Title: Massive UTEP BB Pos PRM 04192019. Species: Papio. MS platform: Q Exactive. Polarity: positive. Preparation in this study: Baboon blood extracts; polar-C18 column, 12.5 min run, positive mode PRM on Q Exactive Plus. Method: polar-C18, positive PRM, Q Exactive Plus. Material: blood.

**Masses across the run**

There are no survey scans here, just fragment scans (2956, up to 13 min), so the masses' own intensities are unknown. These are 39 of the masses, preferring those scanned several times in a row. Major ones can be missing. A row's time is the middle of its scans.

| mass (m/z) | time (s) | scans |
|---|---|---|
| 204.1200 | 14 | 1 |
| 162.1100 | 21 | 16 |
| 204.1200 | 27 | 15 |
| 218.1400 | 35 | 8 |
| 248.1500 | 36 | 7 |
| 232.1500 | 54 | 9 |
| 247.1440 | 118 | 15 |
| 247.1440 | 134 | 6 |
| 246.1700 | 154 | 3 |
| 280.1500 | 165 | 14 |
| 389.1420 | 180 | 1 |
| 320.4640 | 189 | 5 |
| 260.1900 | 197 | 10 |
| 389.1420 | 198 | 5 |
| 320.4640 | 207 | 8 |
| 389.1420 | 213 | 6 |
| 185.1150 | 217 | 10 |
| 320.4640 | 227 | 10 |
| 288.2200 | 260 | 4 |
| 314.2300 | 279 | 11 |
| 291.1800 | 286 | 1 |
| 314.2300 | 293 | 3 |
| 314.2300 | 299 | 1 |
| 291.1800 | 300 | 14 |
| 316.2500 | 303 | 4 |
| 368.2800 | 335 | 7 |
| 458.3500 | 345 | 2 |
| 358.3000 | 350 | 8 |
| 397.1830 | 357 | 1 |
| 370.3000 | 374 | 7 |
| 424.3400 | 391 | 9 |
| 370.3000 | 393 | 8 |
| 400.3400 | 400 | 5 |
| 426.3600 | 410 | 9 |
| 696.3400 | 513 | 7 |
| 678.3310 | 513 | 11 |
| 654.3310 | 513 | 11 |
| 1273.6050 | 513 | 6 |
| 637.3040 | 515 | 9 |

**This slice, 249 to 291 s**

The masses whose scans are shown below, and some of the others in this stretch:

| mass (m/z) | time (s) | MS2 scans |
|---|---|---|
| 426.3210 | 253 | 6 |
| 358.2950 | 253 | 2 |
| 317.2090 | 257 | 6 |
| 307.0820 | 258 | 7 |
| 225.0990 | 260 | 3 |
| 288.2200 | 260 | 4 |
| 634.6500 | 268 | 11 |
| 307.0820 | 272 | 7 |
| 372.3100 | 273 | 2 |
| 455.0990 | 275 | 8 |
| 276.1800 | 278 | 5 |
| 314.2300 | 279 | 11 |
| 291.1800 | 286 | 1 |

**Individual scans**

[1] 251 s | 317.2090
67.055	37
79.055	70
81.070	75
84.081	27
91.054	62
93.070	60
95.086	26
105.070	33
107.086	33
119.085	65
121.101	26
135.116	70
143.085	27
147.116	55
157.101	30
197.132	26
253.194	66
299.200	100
Neutral losses: H2O to 299.200, CH2O2 + H2O to 253.194. Low-mass fragments fit 121.101 C9H13+, 107.086 C8H11+, 95.086 C7H11+, 93.070 C7H9+, 91.054 C7H7+, 84.081 C5H10N+, 81.070 C6H9+, 79.055 C6H7+, 67.055 C5H7+.

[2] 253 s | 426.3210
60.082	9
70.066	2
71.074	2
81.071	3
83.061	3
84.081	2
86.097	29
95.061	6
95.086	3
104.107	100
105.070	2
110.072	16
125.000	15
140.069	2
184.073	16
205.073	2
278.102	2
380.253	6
Low-mass fragments fit 104.107 C5H14NO+, 95.061 C5H7N2+, 86.097 C5H12N+, 60.082 C3H10N+.

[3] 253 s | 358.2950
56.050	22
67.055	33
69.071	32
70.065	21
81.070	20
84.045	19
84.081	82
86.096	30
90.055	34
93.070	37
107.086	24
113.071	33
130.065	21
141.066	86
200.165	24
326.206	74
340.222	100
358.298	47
Ion formula probably C20H40NO4+. This scan alone may not settle the call. Estimated probability 0.79.
Peak formulas, by exact mass: 56.050 = C3H6N+; 67.055 = C5H7+; 69.071 = C5H9+; 70.065 = C4H8N+; 81.070 = C6H9+; 84.045 = C4H6NO+; 84.081 = C5H10N+; 86.096 = C5H12N+; 90.055 = C3H8NO2+; 93.070 = C7H9+; 107.086 = C8H11+; 130.065 = C9H8N+; 200.165 = C11H22NO2+; 358.298 = precursor

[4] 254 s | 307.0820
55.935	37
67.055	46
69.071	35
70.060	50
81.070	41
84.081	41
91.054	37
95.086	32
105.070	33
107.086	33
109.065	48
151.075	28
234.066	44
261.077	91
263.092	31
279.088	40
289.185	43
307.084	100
Ion formula probably C16H11N4O3+. This scan alone may not settle the call.

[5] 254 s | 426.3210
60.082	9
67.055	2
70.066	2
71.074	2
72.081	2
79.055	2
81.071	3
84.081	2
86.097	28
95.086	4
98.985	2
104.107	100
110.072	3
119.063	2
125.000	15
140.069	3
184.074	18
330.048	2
Low-mass fragments fit 104.107 C5H14NO+, 86.097 C5H12N+, 60.082 C3H10N+.

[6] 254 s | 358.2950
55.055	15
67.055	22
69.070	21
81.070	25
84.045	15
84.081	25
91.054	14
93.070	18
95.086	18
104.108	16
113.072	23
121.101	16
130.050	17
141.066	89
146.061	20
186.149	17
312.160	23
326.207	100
Ion formula probably C20H40NO4+. This scan alone may not settle the call.

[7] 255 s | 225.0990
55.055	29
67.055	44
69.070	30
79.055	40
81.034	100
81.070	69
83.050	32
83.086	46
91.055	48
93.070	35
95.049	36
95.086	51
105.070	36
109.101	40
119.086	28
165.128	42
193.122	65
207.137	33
Low-mass fragments fit 119.086 C9H11+, 109.101 C8H13+, 105.070 C8H9+, 95.086 C7H11+, 93.070 C7H9+, 91.055 C7H7+, 83.086 C6H11+, 81.070 C6H9+, 79.055 C6H7+, 69.070 C5H9+, 67.055 C5H7+, 55.055 C4H7+.

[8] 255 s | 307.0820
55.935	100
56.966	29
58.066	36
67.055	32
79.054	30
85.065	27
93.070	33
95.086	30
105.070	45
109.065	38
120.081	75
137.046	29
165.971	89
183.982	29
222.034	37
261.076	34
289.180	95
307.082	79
Neutral losses: CH2O2 to 261.076. Low-mass fragments fit 105.070 C8H9+, 95.086 C7H11+, 93.070 C7H9+, 79.054 C6H7+, 67.055 C5H7+, 58.066 C3H8N+.

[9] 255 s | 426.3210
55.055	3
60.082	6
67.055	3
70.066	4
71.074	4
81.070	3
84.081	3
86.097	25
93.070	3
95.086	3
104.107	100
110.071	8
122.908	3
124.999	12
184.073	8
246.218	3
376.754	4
Low-mass fragments fit 104.107 C5H14NO+, 86.097 C5H12N+, 60.082 C3H10N+.

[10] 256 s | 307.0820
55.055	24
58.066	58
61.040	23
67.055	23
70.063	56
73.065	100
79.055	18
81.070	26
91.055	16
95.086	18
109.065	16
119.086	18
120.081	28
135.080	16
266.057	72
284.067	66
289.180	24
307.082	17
Ion formula C16H11N4O3+; adduct and structure open. This scan alone may not settle the call.

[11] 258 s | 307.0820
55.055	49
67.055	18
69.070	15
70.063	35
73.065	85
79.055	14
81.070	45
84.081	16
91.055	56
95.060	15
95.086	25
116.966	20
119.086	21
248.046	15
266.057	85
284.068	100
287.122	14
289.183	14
Ion formula C16H11N4O3+; adduct and structure open. This scan alone may not settle the call.

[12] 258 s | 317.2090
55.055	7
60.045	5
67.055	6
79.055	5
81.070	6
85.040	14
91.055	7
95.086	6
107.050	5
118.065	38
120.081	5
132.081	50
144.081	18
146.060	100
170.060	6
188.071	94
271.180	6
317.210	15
Ion formula probably C20H29O3+. This scan alone may not settle the call. Some main peaks are unassigned, so the spectrum may be mixed.

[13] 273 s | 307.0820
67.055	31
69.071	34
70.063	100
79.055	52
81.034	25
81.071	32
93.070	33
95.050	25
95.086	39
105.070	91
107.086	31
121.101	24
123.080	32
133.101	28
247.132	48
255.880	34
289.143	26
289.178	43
Low-mass fragments fit 121.101 C9H13+, 107.086 C8H11+, 105.070 C8H9+, 95.086 C7H11+, 93.070 C7H9+, 81.071 C6H9+, 79.055 C6H7+, 69.071 C5H9+, 67.055 C5H7+.

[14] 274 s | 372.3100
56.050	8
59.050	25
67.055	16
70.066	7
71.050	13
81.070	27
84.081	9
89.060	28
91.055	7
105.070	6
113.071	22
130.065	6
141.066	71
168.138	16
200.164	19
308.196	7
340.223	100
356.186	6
Ion formula probably C21H42NO4+. This scan alone may not settle the call.

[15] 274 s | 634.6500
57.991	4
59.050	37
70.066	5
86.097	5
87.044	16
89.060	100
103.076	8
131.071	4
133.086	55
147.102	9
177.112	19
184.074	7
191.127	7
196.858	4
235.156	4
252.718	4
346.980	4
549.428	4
Low-mass fragments fit 89.060 C4H9O2+, 87.044 C4H7O2+, 86.097 C5H12N+, 59.050 C3H7O+.

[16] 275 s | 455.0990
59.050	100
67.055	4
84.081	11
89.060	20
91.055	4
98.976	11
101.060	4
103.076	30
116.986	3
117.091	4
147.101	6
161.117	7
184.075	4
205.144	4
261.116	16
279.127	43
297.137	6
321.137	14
Low-mass fragments fit 89.060 C4H9O2+, 84.081 C5H10N+, 59.050 C3H7O+.

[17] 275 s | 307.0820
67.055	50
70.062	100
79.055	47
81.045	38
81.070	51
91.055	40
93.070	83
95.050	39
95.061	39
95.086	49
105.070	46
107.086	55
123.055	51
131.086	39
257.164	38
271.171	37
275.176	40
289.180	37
Low-mass fragments fit 131.086 C10H11+, 107.086 C8H11+, 105.070 C8H9+, 95.086 C7H11+, 95.061 C5H7N2+, 93.070 C7H9+, 91.055 C7H7+, 81.070 C6H9+, 81.045 C4H5N2+, 79.055 C6H7+, 67.055 C5H7+.

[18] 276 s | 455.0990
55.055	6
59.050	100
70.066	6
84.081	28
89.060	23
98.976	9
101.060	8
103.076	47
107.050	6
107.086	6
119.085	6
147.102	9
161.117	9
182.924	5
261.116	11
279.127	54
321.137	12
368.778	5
Low-mass fragments fit 107.086 C8H11+, 89.060 C4H9O2+, 84.081 C5H10N+, 70.066 C4H8N+, 59.050 C3H7O+, 55.055 C4H7+.

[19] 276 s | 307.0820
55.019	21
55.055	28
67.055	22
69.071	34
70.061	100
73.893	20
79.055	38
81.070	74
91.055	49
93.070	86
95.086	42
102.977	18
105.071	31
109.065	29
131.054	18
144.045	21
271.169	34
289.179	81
Low-mass fragments fit 105.071 C8H9+, 95.086 C7H11+, 93.070 C7H9+, 91.055 C7H7+, 81.070 C6H9+, 79.055 C6H7+, 69.071 C5H9+, 67.055 C5H7+, 55.055 C4H7+, 55.019 C3H3O+.

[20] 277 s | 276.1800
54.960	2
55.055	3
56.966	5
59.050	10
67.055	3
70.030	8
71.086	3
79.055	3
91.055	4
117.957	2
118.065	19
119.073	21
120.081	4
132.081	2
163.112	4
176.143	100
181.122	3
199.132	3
Ion formula probably C13H26NO5+. This scan alone may not settle the call. Estimated probability 0.80.
Peak formulas, by exact mass: 59.050 = C3H7O+; 70.030 = C3H4NO+; 118.065 = C8H8N+; 176.143 = C12H18N+

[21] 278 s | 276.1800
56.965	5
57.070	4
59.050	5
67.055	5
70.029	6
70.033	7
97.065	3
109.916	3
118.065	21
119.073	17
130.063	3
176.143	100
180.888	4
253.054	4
Ion formula probably C13H26NO5+. This scan alone may not settle the call. Estimated probability 0.82.
Peak formulas, by exact mass: 57.070 = C4H9+; 59.050 = C3H7O+; 67.055 = C5H7+; 70.029 = C3H4NO+; 118.065 = C8H8N+; 176.143 = C12H18N+

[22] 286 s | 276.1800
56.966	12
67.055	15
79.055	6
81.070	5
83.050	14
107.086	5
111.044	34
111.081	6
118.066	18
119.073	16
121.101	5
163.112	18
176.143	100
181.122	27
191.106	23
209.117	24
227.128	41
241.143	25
Ion formula probably C13H26NO5+. This scan alone may not settle the call. Estimated probability 0.85.
Peak formulas, by exact mass: 67.055 = C5H7+; 79.055 = C6H7+; 81.070 = C6H9+; 83.050 = C5H7O+; 107.086 = C8H11+; 111.044 = C6H7O2+; 111.081 = C7H11O+; 118.066 = C8H8N+; 121.101 = C9H13+; 163.112 = C11H15O+; 176.143 = C12H18N+; 181.122 = C11H17O2+; 191.106 = C12H15O2+; 209.117 = C12H17O3+; 227.128 = C12H19O4+; 241.143 = C13H21O4+

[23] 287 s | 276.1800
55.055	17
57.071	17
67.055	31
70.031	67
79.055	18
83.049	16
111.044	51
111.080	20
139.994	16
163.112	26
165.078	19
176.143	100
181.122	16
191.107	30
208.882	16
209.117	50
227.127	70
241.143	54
Ion formula probably C13H26NO5+. Estimated probability 0.75.
Peak formulas, by exact mass: 55.055 = C4H7+; 57.071 = C4H9+; 67.055 = C5H7+; 79.055 = C6H7+; 83.049 = C5H7O+; 111.044 = C6H7O2+; 111.080 = C7H11O+; 163.112 = C11H15O+; 176.143 = C12H18N+; 181.122 = C11H17O2+; 191.107 = C12H15O2+; 209.117 = C12H17O3+; 227.127 = C12H19O4+; 241.143 = C13H21O4+

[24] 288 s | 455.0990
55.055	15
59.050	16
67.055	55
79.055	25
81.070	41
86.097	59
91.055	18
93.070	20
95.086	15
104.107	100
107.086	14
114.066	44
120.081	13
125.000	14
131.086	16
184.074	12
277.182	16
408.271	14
Low-mass fragments fit 131.086 C10H11+, 120.081 C8H10N+, 107.086 C8H11+, 104.107 C5H14NO+, 95.086 C7H11+, 93.070 C7H9+, 91.055 C7H7+, 86.097 C5H12N+, 81.070 C6H9+, 79.055 C6H7+, 67.055 C5H7+, 59.050 C3H7O+, 55.055 C4H7+.

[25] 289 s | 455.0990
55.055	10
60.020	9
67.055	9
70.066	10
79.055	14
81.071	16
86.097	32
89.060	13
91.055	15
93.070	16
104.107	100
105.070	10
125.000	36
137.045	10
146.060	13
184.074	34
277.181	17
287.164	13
Low-mass fragments fit 105.070 C8H9+, 104.107 C5H14NO+, 93.070 C7H9+, 91.055 C7H7+, 89.060 C4H9O2+, 86.097 C5H12N+, 81.071 C6H9+, 79.055 C6H7+, 70.066 C4H8N+, 67.055 C5H7+, 55.055 C4H7+.

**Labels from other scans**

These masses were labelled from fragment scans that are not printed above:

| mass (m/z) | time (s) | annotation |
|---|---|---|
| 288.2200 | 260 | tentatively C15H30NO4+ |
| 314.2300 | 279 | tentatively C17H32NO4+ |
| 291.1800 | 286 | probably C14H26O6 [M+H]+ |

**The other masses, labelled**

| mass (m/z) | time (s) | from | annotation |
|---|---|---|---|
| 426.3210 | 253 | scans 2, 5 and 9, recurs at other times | unknown (perhaps background, or a peak's tail) |
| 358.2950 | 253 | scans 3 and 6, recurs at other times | tentatively C20H40NO4+ (perhaps background, or a peak's tail) |
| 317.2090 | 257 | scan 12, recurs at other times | tentatively C20H29O3+ (the spectrum may be mixed) (perhaps background, or a peak's tail) |
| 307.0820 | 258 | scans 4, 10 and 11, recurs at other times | tentatively C16H11N4O3+ (perhaps background, or a peak's tail) |
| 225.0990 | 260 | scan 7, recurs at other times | unknown (perhaps background, or a peak's tail) |
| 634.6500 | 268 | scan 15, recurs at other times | unknown (perhaps background, or a peak's tail) |
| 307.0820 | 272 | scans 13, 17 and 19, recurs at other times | unknown (perhaps background, or a peak's tail) |
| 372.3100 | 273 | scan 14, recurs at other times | tentatively C21H42NO4+ (perhaps background, or a peak's tail) |
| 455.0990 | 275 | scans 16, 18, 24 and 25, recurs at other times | unknown (perhaps background, or a peak's tail) |
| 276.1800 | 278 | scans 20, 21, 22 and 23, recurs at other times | tentatively C13H26NO5+ (perhaps background, or a peak's tail) |